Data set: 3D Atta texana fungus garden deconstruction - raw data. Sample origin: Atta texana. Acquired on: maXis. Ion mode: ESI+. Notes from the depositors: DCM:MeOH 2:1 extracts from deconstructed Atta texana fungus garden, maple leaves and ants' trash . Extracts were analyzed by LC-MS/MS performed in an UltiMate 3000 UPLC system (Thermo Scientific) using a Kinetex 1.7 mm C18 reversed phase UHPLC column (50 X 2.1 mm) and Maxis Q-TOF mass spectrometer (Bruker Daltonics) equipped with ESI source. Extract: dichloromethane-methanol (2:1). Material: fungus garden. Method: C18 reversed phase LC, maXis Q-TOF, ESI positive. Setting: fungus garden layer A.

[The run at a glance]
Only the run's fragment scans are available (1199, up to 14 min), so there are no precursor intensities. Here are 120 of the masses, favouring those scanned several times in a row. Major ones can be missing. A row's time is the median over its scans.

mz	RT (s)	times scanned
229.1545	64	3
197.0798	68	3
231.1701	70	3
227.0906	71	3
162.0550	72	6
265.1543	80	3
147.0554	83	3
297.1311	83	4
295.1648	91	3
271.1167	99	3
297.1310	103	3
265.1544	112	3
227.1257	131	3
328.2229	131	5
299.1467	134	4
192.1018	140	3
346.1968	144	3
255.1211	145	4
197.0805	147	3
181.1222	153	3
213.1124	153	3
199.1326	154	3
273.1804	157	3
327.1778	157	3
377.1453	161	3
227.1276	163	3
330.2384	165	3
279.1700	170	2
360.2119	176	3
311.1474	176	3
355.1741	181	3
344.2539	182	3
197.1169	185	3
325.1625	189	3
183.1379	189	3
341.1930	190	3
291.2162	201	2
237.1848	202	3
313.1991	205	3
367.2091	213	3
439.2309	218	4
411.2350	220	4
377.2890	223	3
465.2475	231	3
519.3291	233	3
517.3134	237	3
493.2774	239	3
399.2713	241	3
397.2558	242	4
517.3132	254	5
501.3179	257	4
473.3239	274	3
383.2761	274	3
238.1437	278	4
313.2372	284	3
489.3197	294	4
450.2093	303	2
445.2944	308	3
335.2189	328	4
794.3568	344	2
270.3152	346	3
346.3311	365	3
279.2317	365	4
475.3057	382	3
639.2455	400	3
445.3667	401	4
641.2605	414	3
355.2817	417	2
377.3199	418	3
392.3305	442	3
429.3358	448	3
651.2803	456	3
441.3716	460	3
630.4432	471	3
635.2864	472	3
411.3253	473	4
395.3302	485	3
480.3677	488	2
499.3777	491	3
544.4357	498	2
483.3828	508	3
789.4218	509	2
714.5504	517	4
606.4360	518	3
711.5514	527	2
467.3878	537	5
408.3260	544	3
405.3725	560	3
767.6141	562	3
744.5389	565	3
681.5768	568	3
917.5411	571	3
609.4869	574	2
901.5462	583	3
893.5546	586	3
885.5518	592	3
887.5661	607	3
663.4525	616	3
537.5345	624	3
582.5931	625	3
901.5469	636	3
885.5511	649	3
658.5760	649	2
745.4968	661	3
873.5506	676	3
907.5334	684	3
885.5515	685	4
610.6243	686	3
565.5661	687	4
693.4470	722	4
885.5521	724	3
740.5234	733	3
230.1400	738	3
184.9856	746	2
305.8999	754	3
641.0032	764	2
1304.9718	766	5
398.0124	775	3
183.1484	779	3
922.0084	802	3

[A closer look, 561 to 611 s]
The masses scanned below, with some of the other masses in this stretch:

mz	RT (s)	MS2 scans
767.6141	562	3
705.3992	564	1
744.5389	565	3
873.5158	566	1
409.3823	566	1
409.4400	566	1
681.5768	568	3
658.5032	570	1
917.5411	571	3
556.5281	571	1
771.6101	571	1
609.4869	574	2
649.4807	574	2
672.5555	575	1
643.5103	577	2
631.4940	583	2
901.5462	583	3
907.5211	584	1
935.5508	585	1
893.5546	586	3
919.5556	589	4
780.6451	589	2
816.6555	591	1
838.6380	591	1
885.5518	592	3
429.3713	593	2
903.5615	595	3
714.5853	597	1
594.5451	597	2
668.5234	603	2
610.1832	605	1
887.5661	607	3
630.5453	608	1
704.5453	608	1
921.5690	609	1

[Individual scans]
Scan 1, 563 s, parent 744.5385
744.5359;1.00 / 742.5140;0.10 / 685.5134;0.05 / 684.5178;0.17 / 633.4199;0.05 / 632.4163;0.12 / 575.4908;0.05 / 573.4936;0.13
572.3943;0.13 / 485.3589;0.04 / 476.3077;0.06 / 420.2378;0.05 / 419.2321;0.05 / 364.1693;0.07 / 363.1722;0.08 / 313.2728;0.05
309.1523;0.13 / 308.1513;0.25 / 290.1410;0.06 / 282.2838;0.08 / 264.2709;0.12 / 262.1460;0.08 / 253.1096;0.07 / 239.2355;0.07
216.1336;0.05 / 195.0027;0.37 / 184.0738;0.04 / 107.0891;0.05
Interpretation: Mass differences fit C2H4O2 to 684.5178.

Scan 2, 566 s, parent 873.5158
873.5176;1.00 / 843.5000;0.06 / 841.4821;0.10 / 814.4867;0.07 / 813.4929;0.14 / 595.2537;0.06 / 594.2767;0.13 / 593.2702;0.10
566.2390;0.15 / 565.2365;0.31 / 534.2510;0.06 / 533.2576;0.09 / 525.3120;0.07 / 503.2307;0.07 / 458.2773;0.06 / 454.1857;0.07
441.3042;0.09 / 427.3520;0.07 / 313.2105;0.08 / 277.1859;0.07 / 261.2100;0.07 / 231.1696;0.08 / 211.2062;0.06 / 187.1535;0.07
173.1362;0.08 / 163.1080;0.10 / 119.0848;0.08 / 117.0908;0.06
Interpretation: Mass differences fit C2H4O2 to 813.4929. Fragments with one fitting formula: 119.0848 C9H11+.

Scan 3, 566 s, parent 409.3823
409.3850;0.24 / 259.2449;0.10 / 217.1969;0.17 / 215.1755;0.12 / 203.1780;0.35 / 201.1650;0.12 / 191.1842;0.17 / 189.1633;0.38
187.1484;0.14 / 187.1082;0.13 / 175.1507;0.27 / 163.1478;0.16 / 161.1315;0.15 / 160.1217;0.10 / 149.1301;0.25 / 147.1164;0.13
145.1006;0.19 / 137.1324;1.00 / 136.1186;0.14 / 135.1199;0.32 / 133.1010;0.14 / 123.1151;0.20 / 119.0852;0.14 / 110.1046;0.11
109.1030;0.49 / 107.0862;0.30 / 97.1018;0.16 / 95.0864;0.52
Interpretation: The ion is C30H49+. Confidence 0.99.
Ranked candidates: C=C(C)C1CCC2(C)CCC3(C)C(CCC4C5(C)CCC(=C(C)C)C5CCC43C)C12 as [M+H]+: 10% | C=C(C)C1CCC2(CO)CCC3(C)C(CCC4C5(C)CCCC(C)(C)C5CCC43C)C12 as [M+H-H2O]+: 7% | 3-Epilupeol, C=C(C)C1CCC2(C)CCC3(C)C(CCC4C5(C)CCC(O)C(C)(C)C5CCC43C)C12 as [M+H-H2O]+: 4% | something else: 79%
Peak formulas, by exact mass: 95.0864 C7H11+ | 97.1018 C7H13+ | 107.0862 C8H11+ | 119.0852 C9H11+ | 137.1324 C10H17+ | 147.1164 C11H15+ | 161.1315 C12H17+ | 163.1478 C12H19+ | 187.1484 C14H19+ | 189.1633 C14H21+ | 409.3850 C30H49+ (precursor)

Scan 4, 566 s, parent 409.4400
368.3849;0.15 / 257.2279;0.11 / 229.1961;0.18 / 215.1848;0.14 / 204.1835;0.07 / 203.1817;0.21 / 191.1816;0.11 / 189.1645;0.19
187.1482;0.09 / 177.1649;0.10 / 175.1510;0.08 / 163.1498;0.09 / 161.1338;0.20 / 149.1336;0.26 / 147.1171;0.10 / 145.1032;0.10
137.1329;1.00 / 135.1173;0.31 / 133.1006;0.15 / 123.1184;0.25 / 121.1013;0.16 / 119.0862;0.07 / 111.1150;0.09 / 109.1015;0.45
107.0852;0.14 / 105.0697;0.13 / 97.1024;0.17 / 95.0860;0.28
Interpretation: Ranked ion formulas (unconfirmed): C28H57O+ 0.63. If right, neutral C28H56O, [M+H]+. Assuming C28H57O+: fragments: 137.1329 C10H17+, 109.1015 C8H13+, 95.0860 C7H11+.

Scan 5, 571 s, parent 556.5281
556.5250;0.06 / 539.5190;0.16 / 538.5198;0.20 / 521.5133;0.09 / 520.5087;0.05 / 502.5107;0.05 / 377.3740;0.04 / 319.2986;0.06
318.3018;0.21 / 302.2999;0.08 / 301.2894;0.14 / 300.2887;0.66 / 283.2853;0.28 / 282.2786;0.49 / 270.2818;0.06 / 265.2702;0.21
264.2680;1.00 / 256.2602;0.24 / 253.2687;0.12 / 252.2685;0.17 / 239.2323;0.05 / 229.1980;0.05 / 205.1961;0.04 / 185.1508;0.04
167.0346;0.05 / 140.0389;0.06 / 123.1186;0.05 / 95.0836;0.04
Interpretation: Tentatively the lipid Cer 34:0;O3 (C34H69NO4, [M+H]+). Confidence 0.57.
Peak formulas, by exact mass: 252.2685 C17H34N+ | 264.2680 C18H34N+ | 282.2786 C18H36NO+ | 300.2887 C18H38NO2+ | 520.5087 C34H66NO2+ (loss of 2 H2O) | 538.5198 C34H68NO3+ (loss of H2O) | 556.5250 C34H70NO4+ (precursor)

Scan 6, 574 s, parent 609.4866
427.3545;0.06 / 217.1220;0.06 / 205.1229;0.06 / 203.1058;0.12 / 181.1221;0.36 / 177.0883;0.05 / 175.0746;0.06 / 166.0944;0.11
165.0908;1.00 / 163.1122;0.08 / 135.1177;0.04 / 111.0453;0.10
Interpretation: Tentative composition C40H65O4+. Confidence 0.81.
Peak formulas, by exact mass: 163.1122 C11H15O+ | 165.0908 C10H13O2+ | 175.0746 C11H11O2+ | 181.1221 C11H17O2+ | 203.1058 C13H15O2+ | 205.1229 C13H17O2+ | 217.1220 C14H17O2+ | 427.3545 C29H47O2+ (loss of C11H18O2)

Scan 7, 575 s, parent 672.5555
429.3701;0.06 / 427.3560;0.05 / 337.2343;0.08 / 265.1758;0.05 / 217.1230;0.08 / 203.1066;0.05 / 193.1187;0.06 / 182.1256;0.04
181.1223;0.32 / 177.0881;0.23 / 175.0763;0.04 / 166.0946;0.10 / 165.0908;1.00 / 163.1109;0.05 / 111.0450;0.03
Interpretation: Tentative composition C42H74NO5+. A better scan would help confirm this. Confidence 0.79.
Peak formulas, by exact mass: 163.1109 C11H15O+ | 165.0908 C10H13O2+ | 181.1223 C11H17O2+ | 203.1066 C13H15O2+ | 217.1230 C14H17O2+ | 427.3560 C29H47O2+ | 429.3701 C29H49O2+

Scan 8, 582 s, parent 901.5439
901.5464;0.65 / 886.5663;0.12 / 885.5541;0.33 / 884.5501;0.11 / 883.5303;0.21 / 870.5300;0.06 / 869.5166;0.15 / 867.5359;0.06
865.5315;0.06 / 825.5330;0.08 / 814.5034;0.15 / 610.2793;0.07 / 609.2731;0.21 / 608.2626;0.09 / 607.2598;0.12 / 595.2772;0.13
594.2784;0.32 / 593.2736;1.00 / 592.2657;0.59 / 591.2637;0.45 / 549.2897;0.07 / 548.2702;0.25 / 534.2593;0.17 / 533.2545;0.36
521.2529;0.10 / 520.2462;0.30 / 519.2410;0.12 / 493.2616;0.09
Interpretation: Tentative composition C55H73N4O7+. A better scan would help confirm this. Confidence 0.82.
Peak formulas, by exact mass: 519.2410 C32H31N4O3+ | 548.2702 C40H36O2+• | 549.2897 C39H37N2O+ | 591.2637 C37H37NO6+• | 592.2657 C35H36N4O5+• | 593.2736 C35H37N4O5+ | 608.2626 C37H38NO7+ | 609.2731 C35H37N4O6+ | 814.5034 C53H68NO6+ (loss of C2H5N3O) | 825.5330 C53H69N4O4+ (loss of C2H4O3) | 869.5166 C54H69N4O6+ (loss of CH4O) | 901.5464 C55H73N4O7+ (precursor)

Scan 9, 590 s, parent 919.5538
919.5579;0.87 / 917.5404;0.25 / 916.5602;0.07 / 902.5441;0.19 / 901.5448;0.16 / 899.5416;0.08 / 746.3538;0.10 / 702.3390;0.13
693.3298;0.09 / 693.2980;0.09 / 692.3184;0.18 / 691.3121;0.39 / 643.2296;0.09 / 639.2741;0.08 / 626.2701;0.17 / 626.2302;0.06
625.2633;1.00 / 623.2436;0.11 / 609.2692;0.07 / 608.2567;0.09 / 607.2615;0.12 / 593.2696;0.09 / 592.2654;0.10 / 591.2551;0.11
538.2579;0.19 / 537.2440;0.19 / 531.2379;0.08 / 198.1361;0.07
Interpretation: Tentative composition C55H75N4O8+. A better scan would help confirm this. Confidence 0.81.
Peak formulas, by exact mass: 537.2440 C29H35N3O7+• | 538.2579 C34H36NO5+ | 591.2551 C32H37N3O8+• | 592.2654 C32H38N3O8+ | 609.2692 C35H37N4O6+ | 625.2633 C35H37N4O7+ | 626.2701 C35H38N4O7+• | 691.3121 C40H43N4O7+ | 693.3298 C40H45N4O7+ | 702.3390 C44H48NO7+ | 901.5448 C55H73N4O7+ (loss of H2O) | 919.5579 C55H75N4O8+ (precursor)

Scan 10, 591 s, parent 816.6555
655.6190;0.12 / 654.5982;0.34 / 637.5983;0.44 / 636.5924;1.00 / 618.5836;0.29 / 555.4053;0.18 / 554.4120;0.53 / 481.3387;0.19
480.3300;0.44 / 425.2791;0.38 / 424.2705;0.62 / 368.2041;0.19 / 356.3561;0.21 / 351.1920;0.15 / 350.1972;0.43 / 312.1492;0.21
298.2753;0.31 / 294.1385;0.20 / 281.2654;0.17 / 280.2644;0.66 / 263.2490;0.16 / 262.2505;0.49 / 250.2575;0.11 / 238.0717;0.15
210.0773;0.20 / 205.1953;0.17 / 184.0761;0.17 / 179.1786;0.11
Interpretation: Likely formula C46H89NO10 ([M+H]+, ion C46H90NO10+). Confidence 0.75.
Peak formulas, by exact mass: 179.1786 C13H23+ | 184.0761 C12H10NO+ | 205.1953 C15H25+ | 238.0717 C11H12NO5+ | 280.2644 C18H34NO+ | 298.2753 C18H36NO2+ | 350.1972 C19H28NO5+ | 424.2705 C23H38NO6+ | 481.3387 C24H49O9+ | 618.5836 C40H76NO3+ (loss of C6H14O7) | 636.5924 C40H78NO4+ (loss of C6H12O6)

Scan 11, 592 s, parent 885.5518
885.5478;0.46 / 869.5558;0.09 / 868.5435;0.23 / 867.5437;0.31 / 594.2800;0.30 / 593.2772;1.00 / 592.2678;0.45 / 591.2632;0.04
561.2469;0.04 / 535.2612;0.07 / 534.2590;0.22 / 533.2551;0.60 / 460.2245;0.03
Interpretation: Tentative composition C55H73N4O6+. A better scan would help confirm this. Confidence 0.82.
Peak formulas, by exact mass: 533.2551 C33H33N4O3+ | 592.2678 C37H38NO6+ | 593.2772 C35H37N4O5+ | 867.5437 C55H71N4O5+ (loss of H2O) | 885.5478 C55H73N4O6+ (precursor)

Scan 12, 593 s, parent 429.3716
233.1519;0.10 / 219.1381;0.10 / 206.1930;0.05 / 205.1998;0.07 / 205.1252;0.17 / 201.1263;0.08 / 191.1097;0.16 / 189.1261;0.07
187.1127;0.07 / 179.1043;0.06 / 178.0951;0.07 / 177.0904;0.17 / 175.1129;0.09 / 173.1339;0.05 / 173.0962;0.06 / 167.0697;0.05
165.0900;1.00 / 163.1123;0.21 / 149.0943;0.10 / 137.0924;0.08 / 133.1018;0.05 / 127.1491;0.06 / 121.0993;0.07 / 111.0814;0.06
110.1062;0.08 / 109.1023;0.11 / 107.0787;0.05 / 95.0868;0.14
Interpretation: The ion is C29H49O2+. A better scan would help confirm this. Confidence 0.95.
Peak formulas, by exact mass: 163.1123 C11H15O+ | 165.0900 C10H13O2+ | 173.0962 C12H13O+ | 177.0904 C11H13O2+ | 201.1263 C14H17O+ | 219.1381 C14H19O2+

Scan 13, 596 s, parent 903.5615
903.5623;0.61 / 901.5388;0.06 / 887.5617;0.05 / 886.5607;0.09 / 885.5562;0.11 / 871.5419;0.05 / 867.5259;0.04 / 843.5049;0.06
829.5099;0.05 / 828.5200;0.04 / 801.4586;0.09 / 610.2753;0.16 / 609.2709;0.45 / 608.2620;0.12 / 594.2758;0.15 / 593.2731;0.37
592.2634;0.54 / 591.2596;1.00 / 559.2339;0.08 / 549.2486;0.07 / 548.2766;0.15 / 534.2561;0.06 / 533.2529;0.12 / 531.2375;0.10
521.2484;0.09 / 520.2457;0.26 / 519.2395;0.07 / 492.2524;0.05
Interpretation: Likely formula C55H74N4O7 ([M+H]+, ion C55H75N4O7+). Confidence 0.87.
Peak formulas, by exact mass: 492.2524 C33H34NO3+ | 549.2486 C33H33N4O4+ | 559.2339 C34H31N4O4+ | 591.2596 C35H35N4O5+ | 593.2731 C35H37N4O5+ | 608.2620 C37H38NO7+ | 609.2709 C35H37N4O6+ | 801.4586 C49H61N4O6+ (loss of C6H14O) | 828.5200 C54H70NO6+ (loss of CH5N3O) | 829.5099 C53H69N2O6+ (loss of C2H6N2O) | 843.5049 C52H67N4O6+ (loss of C3H8O) | 885.5562 C55H73N4O6+ (loss of H2O) | 903.5623 C55H75N4O7+ (precursor)

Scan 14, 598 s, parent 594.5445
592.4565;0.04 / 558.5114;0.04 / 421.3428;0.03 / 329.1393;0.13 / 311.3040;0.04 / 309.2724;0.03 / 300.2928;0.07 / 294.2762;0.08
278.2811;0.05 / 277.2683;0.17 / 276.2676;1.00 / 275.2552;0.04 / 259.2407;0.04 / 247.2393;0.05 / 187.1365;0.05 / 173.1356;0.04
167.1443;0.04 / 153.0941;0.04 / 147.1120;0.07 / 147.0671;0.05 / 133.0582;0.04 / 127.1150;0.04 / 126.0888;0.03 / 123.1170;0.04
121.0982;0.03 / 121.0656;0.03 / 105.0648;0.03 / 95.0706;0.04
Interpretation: Tentatively the lipid Cer 37:2;O3 (C37H71NO4, [M+H]+). Confidence 0.58.
Peak formulas, by exact mass: 123.1170 C9H15+ | 259.2407 C19H31+ | 276.2676 C19H34N+

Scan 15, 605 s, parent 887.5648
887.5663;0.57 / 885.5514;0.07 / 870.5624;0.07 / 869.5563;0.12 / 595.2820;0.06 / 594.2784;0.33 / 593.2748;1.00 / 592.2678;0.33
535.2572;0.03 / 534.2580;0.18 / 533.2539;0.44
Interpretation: Likely formula C55H74N4O6 ([M+H]+, ion C55H75N4O6+). Confidence 0.98. Likely class: Tetrapyrroles and derivatives.
Peak formulas, by exact mass: 533.2539 C33H33N4O3+ | 592.2678 C37H38NO6+ | 593.2748 C35H37N4O5+ | 869.5563 C55H73N4O5+ (loss of H2O) | 887.5663 C55H75N4O6+ (precursor)

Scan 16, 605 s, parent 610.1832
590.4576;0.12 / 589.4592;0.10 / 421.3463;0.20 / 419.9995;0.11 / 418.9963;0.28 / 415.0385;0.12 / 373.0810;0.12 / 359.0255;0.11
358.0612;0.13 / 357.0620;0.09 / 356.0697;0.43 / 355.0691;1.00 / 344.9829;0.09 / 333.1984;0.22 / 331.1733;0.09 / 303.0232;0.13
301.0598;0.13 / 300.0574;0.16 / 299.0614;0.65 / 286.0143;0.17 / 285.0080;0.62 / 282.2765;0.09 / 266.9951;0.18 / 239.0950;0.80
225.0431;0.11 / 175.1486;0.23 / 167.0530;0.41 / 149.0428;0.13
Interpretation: Reads as siloxane background ion. A better scan would help confirm this. Confidence 0.93.

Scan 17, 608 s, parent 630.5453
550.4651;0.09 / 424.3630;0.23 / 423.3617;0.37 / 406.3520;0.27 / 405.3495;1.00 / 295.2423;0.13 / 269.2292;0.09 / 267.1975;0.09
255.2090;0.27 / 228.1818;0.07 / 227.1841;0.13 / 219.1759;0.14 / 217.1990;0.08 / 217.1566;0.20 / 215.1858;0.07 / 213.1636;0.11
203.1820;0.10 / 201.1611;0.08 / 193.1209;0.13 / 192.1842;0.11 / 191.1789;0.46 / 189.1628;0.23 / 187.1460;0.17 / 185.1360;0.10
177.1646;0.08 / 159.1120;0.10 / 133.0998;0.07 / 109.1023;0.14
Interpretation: Tentative composition C40H72NO4+. A better scan would help confirm this. Some main peaks are unassigned, so the spectrum may be mixed.

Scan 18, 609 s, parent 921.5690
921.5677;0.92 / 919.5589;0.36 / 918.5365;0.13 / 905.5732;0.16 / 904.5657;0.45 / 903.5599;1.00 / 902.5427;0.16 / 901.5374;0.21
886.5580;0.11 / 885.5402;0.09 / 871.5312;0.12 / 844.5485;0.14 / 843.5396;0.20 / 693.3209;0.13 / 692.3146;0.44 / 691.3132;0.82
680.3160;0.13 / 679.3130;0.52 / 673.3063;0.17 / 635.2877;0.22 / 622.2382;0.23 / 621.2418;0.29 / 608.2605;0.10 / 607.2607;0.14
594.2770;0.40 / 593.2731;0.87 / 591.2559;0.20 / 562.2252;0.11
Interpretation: Tentative composition C55H77N4O8+. Confidence 0.57.
Peak formulas, by exact mass: 591.2559 C32H37N3O8+• | 608.2605 C35H36N4O6+• | 635.2877 C37H39N4O6+ | 679.3130 C39H43N4O7+ | 691.3132 C42H45NO8+• | 843.5396 C53H71N4O5+ (loss of C2H6O3) | 886.5580 C55H74N4O6+• | 903.5599 C55H75N4O7+ (loss of H2O) | 921.5677 C55H77N4O8+ (precursor)

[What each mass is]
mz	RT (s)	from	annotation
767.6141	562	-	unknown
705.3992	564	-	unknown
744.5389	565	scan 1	unknown
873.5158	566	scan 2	unknown
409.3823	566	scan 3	C30H49+
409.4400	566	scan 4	unknown
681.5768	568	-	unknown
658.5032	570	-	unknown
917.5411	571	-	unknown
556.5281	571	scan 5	tentatively Cer 34:0;O3, C34H69NO4 [M+H]+
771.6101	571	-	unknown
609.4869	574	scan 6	tentatively C40H65O4+
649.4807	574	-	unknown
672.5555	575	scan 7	tentatively C42H74NO5+
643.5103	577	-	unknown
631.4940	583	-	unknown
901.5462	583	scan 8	tentatively C55H73N4O7+
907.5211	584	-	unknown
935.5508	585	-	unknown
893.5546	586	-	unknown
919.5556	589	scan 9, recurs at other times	tentatively C55H75N4O8+ (perhaps background, or a peak's tail)
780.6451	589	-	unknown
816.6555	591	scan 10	probably C46H89NO10 [M+H]+
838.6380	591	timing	probably [M+Na]+ of the molecule that gives 816.6555 (C46H89NO10)
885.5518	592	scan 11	tentatively C55H73N4O6+
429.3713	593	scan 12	probably C29H49O2+
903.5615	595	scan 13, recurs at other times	probably C55H74N4O7 [M+H]+ (perhaps background, or a peak's tail)
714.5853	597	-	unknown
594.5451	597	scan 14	tentatively Cer 37:2;O3, C37H71NO4 [M+H]+
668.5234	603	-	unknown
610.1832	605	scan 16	probably a siloxane background ion
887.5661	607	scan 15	probably C55H74N4O6 [M+H]+
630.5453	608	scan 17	tentatively C40H72NO4+ (the spectrum may be mixed)
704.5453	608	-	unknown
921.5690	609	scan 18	tentatively C55H77N4O8+

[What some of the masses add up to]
- At 591 s, 2 masses probably come from one molecule, C46H89NO10: 816.6555 [M+H]+ and 838.6380 [M+Na]+.